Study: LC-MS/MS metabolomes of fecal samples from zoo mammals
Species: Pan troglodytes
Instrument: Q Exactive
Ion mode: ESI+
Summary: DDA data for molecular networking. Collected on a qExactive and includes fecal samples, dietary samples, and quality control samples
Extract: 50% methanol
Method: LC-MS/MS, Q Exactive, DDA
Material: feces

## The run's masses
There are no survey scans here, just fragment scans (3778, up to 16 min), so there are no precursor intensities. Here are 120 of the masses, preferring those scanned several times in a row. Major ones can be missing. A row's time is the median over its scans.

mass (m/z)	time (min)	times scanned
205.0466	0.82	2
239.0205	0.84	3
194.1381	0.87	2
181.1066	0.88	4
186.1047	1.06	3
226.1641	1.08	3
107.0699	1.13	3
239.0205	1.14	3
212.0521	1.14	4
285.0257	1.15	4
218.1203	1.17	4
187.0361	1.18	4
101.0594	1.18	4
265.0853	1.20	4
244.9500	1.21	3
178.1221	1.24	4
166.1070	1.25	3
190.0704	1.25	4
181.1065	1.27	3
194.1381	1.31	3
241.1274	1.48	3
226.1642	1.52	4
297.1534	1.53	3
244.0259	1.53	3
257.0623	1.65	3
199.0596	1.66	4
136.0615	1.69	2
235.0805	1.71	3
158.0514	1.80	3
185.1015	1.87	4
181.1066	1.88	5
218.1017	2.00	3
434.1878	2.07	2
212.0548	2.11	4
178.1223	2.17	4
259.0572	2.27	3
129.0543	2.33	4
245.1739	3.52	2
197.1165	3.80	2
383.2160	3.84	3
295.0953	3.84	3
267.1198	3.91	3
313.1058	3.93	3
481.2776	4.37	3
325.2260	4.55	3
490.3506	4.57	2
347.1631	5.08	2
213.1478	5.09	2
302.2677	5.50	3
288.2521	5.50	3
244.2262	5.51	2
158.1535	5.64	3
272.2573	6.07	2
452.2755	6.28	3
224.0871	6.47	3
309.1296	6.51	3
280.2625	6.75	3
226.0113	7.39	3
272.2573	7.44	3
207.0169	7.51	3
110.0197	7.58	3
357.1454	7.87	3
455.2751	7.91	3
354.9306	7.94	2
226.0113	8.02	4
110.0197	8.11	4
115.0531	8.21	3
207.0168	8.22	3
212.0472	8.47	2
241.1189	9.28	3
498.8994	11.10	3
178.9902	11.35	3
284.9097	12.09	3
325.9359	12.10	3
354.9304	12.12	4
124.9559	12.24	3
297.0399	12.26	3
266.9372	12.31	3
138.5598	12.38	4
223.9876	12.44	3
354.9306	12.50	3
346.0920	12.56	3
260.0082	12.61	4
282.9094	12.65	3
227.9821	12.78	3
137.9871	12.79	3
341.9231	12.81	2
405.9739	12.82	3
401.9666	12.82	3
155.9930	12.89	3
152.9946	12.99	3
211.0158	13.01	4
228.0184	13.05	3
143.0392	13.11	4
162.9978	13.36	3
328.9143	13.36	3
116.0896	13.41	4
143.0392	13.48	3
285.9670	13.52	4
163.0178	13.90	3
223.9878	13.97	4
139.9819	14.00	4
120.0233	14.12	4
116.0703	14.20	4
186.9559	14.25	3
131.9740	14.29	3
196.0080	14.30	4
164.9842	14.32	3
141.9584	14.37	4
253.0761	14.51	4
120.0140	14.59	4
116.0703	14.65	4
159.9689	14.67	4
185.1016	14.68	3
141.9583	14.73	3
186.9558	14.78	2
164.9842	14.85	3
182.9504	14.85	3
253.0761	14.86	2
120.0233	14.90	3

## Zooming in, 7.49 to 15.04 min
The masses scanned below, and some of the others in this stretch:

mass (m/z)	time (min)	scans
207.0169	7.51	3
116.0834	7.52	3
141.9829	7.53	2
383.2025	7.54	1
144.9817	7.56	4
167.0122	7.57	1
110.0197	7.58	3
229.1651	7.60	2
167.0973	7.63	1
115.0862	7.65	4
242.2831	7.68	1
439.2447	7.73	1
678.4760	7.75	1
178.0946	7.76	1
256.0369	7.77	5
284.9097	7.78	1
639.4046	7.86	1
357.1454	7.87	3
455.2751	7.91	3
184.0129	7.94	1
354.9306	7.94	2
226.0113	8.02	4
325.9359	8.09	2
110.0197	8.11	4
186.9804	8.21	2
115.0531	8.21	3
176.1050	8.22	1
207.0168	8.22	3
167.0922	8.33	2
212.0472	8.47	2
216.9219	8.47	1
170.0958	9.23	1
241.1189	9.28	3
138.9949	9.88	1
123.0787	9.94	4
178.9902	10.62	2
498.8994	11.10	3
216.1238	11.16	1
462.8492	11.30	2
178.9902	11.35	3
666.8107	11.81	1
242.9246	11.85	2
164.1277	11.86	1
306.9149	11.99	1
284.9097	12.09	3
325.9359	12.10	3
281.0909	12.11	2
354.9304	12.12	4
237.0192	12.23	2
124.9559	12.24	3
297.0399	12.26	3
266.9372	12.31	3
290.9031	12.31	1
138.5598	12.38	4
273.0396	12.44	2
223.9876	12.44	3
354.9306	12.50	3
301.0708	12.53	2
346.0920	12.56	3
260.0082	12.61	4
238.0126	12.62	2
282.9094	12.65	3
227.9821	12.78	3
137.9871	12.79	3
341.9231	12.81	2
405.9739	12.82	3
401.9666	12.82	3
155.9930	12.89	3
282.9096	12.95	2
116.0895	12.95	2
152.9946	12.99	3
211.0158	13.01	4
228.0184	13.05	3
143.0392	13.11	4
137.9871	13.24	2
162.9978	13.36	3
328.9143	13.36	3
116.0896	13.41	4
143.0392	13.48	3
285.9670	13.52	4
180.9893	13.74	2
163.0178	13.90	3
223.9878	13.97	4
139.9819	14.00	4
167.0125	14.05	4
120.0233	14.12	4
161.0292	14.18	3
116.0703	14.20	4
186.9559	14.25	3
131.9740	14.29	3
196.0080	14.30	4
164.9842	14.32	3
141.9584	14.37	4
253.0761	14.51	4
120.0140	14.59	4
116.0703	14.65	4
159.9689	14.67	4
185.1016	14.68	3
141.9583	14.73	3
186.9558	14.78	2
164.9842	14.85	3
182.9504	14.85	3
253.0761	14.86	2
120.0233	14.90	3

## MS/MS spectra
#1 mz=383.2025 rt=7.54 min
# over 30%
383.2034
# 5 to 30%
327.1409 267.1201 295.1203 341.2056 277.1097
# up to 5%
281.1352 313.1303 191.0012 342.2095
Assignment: Tentatively Tributyl citrate, CCCCOC(=O)CC(O)(CC(=O)OCCCC)C(=O)OCCCC (C18H32O7, [M+Na]+).

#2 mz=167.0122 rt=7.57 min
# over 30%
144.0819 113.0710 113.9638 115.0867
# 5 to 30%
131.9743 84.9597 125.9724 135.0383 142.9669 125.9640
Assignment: Reads as inorganic or metal-containing ion. A better scan would help confirm this.

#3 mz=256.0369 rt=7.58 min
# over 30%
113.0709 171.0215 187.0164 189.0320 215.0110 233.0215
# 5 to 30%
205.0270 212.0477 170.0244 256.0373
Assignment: Precursor loses CO2 to 212.0477. By mass alone: 113.0709 C5H9N2O+.

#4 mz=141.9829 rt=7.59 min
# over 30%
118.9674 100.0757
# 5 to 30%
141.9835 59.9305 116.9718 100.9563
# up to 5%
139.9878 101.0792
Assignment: Reads as inorganic or metal-containing ion.

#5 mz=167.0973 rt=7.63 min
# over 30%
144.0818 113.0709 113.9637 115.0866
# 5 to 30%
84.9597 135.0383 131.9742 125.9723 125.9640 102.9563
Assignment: Not annotated.

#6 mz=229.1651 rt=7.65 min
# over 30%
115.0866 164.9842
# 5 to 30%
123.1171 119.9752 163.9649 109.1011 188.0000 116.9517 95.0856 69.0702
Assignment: Ion formula C10H21N4O2+; adduct and structure open. A better scan would help confirm this.
Assigned peaks:
  115.0866 = C5H11N2O+
  109.1011 = C8H13+
  95.0856 = C7H11+
  69.0702 = C5H9+

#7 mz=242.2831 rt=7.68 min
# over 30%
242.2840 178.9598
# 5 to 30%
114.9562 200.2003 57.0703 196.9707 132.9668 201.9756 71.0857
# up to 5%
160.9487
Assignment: By mass alone: 71.0857 C5H11+, 57.0703 C4H9+.

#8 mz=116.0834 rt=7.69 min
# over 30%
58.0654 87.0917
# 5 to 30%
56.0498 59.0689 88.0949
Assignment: By mass alone: 58.0654 C3H8N+, 56.0498 C3H6N+.

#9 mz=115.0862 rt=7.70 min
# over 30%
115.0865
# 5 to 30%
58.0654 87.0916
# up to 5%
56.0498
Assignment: C5H11N2O+; most likely C5H10N2O as [M+H]+. No structure assigned.
Assigned peaks:
  115.0865 = precursor
  87.0916 = C4H11N2+ (CO lost)
  58.0654 = C3H8N+ (C2H3NO lost)
  56.0498 = C3H6N+ (C2H5NO lost)
Structure candidates for C5H10N2O [M+H]+, most likely first:
  1,3-Dimethyl-2-imidazolidinone, CN1CCN(C)C1=O: 34%
  1-methylpiperazin-2-one, CN1CCNCC1=O: 7%
  none of these: 59%

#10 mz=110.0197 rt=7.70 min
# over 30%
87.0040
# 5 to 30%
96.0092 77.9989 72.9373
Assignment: Reads as inorganic or metal-containing ion. A better scan would help confirm this.

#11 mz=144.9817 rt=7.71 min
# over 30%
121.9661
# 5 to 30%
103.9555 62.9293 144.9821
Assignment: Reads as inorganic or metal-containing ion.

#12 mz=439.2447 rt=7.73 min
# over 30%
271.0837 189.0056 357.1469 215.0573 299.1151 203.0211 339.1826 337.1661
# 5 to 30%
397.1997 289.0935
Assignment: Ion formula probably C25H36NaO5+. Another ion of the same compound would help confirm this. Much of the strong signal is not assigned to this ion.

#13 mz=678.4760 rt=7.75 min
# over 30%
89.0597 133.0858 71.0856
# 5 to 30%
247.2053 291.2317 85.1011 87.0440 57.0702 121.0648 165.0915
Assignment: C35H68NO11+; most likely C35H64O11 as [M+NH4]+. No structure assigned. Class: Phenol ethers.
Assigned peaks:
  291.2317 = C19H31O2+
  247.2053 = C17H27O+
  165.0915 = C10H13O2+
  133.0858 = C6H13O3+
  121.0648 = C8H9O+
  89.0597 = C4H9O2+
  87.0440 = C4H7O2+
  85.1011 = C6H13+
  71.0856 = C5H11+
  57.0702 = C4H9+
Structure candidates for C35H64O11 [M+NH4]+, most likely first:
  CCCCCCCCCc1ccc(OCCOCCOCCOCCOCCOCCOCCOCCOCCOCCO)cc1: 29%
  CCCCCCC(C)(C)c1ccc(OCCOCCOCCOCCOCCOCCOCCOCCOCCOCCO)cc1: 14%
  CC(C)C(C)CC(C)(C)c1ccc(OCCOCCOCCOCCOCCOCCOCCOCCOCCOCCO)cc1: 6%
  CC(C)CCCCCCc1ccc(OCCOCCOCCOCCOCCOCCOCCOCCOCCOCCO)cc1: 3%
  none of these: 48%

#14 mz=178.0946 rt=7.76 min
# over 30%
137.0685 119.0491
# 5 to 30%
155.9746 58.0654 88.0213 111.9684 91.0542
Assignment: By mass alone: 58.0654 C3H8N+.

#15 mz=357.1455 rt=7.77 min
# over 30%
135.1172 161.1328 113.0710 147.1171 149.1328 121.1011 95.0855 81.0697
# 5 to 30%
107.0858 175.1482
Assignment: By mass alone: 161.1328 C12H17+, 149.1328 C11H17+, 147.1171 C11H15+, 135.1172 C10H15+, 121.1011 C9H13+, 113.0710 C5H9N2O+, 107.0858 C8H11+, 95.0855 C7H11+, 81.0697 C6H9+.

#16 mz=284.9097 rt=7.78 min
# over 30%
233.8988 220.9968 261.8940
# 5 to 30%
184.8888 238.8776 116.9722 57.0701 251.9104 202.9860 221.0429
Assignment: Reads as inorganic or metal-containing ion.

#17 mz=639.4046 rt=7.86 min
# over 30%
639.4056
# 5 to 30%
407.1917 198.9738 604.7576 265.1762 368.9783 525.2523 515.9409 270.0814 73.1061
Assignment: Ion formula probably C33H60NaO10+. Another ion of the same compound would help confirm this.

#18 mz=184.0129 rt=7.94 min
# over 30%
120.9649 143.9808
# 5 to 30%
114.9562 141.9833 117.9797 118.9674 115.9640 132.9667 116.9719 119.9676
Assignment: Reads as inorganic or metal-containing ion.

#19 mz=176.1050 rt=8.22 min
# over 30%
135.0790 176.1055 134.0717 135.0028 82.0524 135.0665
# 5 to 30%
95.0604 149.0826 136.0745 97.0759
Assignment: By mass alone: 135.0665 C6H7N4+, 97.0759 C5H9N2+.

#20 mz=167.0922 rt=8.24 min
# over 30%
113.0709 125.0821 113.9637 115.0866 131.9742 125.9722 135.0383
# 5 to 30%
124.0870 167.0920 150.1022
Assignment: C7H11N4O+; most likely C7H10N4O as [M+H]+. No structure assigned.

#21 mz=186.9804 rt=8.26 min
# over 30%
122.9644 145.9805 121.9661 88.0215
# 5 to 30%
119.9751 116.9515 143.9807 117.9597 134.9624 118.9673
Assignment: Reads as inorganic or metal-containing ion.

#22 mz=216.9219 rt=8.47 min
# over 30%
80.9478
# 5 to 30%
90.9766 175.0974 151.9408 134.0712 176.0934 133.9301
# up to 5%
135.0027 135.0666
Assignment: Reads as inorganic or metal-containing ion.

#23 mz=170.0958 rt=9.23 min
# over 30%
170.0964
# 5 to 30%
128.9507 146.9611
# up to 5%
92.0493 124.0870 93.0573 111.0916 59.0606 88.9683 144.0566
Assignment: Ion formula C12H12N+; adduct and structure open.

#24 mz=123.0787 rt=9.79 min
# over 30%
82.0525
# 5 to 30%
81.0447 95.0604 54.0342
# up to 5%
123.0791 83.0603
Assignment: By mass alone: 95.0604 C5H7N2+, 81.0447 C4H5N2+, 54.0342 C3H4N+.

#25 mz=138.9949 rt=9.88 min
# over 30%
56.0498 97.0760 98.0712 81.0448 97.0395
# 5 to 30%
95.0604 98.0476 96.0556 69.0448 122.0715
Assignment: No annotation.

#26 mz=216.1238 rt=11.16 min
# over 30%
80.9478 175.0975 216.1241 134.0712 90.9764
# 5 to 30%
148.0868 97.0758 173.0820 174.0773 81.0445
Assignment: Ion formula C11H14N5+; adduct and structure open.
Assigned peaks:
  216.1241 = precursor
  175.0975 = C9H11N4+ (C2H3N lost)
  174.0773 = C8H8N5+ (C3H6 lost)
  173.0820 = C9H9N4+ (C2H5N lost)
  148.0868 = C8H10N3+ (C3H4N2 lost)
  134.0712 = C7H8N3+ (C4H6N2 lost)
  97.0758 = C5H9N2+
  81.0445 = C4H5N2+

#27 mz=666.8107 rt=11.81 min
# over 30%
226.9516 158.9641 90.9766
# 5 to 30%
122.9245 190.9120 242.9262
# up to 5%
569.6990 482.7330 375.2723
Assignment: Reads as inorganic or metal-containing ion.

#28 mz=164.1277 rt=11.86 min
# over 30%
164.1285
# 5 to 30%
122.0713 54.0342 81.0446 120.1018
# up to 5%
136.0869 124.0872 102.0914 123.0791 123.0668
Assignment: Ion formula probably C7H18NO3+. This spectrum alone may not be enough to confirm it.

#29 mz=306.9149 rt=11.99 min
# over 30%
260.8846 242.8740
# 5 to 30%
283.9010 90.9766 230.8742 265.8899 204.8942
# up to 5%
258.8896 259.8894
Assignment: Reads as inorganic or metal-containing ion.

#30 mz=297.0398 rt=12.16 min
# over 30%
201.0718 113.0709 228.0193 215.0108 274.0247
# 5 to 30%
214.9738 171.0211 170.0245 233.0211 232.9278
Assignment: By mass alone: 113.0709 C5H9N2O+.

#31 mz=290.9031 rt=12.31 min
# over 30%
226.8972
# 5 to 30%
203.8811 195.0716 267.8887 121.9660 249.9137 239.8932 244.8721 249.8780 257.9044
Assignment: Reads as inorganic or metal-containing ion.

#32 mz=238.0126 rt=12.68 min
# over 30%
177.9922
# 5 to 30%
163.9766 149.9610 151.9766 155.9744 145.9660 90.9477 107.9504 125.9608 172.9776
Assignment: Reads as inorganic or metal-containing ion.

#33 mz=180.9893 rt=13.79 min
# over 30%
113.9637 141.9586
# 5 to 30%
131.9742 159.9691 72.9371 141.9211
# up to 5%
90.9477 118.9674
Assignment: Reads as inorganic or metal-containing ion.

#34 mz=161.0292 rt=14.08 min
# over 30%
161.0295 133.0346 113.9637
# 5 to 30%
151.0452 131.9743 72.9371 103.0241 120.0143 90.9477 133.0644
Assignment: Precursor loses CO to 133.0346.

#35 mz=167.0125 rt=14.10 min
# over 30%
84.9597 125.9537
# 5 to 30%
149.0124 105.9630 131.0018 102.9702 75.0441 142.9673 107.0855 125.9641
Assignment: Likely calcium adduct ion: CaC5H7N2O2+.

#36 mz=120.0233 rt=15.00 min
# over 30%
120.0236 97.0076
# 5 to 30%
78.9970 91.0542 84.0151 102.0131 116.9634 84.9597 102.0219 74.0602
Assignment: Precursor loses H2O to 102.0131.

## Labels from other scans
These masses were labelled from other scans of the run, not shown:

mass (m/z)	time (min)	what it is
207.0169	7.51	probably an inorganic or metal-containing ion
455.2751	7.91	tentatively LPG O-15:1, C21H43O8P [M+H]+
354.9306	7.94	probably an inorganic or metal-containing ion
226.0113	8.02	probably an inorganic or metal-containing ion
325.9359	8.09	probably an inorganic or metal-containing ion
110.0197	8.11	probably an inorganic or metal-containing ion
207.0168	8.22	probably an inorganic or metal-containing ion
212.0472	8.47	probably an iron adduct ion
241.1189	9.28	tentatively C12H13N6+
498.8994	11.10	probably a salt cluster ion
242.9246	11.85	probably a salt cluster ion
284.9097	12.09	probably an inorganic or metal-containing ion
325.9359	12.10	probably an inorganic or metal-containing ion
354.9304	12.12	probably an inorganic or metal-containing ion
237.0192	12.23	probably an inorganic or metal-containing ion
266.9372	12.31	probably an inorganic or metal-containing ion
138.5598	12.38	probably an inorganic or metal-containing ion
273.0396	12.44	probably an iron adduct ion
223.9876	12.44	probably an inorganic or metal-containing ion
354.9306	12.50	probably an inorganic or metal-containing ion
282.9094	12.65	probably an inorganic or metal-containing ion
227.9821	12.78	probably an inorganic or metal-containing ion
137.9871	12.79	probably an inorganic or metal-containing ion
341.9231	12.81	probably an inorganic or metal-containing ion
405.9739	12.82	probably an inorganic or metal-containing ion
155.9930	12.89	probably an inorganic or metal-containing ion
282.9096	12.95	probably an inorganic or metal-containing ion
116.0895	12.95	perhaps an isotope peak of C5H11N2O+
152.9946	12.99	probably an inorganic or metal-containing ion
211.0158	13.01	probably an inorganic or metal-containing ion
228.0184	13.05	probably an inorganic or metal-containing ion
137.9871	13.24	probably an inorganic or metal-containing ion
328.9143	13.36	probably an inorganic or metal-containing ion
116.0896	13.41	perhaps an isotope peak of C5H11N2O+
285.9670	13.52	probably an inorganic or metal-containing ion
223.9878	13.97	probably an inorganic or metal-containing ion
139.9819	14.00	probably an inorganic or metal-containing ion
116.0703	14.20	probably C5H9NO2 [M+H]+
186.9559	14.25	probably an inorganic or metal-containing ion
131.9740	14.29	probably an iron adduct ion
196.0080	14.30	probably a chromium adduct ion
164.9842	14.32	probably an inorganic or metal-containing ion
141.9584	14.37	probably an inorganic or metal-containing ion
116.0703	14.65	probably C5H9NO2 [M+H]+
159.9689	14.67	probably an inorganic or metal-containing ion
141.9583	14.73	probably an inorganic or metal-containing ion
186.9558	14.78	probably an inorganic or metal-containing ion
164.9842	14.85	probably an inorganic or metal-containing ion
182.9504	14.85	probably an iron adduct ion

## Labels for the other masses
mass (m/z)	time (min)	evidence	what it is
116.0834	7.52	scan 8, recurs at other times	not assigned (perhaps background, or a peak's tail)
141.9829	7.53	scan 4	probably an inorganic or metal-containing ion
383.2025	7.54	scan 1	tentatively Tributyl citrate, C18H32O7 [M+Na]+, usually a lab contaminant
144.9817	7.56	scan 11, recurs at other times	probably an inorganic or metal-containing ion (perhaps background, or a peak's tail)
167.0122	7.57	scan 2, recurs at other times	probably an inorganic or metal-containing ion (perhaps background, or a peak's tail)
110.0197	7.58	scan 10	probably an inorganic or metal-containing ion
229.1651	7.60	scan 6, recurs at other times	probably C10H21N4O2+ (perhaps background, or a peak's tail)
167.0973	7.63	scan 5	not assigned
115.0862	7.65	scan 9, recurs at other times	probably C5H10N2O [M+H]+ (perhaps background, or a peak's tail)
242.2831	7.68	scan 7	not assigned
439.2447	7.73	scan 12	tentatively C25H36NaO5+ (the spectrum may be mixed)
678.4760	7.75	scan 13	probably C35H64O11 [M+NH4]+
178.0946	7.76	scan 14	not assigned
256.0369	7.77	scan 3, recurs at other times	not assigned (perhaps background, or a peak's tail)
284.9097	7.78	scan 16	probably an inorganic or metal-containing ion
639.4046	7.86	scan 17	tentatively C33H60NaO10+
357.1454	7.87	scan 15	not assigned
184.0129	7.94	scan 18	probably an inorganic or metal-containing ion
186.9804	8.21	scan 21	probably an inorganic or metal-containing ion
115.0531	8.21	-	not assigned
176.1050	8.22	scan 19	not assigned
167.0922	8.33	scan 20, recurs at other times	probably C7H10N4O [M+H]+ (perhaps background, or a peak's tail)
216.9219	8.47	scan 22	probably an inorganic or metal-containing ion
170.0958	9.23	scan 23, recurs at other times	probably C12H12N+ (perhaps background, or a peak's tail)
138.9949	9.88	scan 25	not assigned
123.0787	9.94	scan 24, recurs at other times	not assigned (perhaps background, or a peak's tail)
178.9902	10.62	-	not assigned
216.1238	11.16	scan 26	C11H14N5+
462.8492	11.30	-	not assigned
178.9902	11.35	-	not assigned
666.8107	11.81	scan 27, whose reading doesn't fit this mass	not assigned
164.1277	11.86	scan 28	tentatively C7H18NO3+
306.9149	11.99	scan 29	probably an inorganic or metal-containing ion
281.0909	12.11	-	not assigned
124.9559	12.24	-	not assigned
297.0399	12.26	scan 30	not assigned
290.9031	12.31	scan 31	probably an inorganic or metal-containing ion
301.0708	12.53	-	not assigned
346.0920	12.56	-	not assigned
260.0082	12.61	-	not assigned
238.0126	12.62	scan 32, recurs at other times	probably an inorganic or metal-containing ion (perhaps background, or a peak's tail)
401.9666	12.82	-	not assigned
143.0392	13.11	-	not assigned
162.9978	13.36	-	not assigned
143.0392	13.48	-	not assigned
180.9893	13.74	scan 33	probably an inorganic or metal-containing ion
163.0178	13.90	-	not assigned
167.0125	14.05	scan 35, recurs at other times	probably a calcium adduct ion (perhaps background, or a peak's tail)
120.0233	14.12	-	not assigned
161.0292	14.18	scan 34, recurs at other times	not assigned (perhaps background, or a peak's tail)
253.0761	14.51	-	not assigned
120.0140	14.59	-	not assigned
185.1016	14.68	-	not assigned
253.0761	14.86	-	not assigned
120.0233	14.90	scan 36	not assigned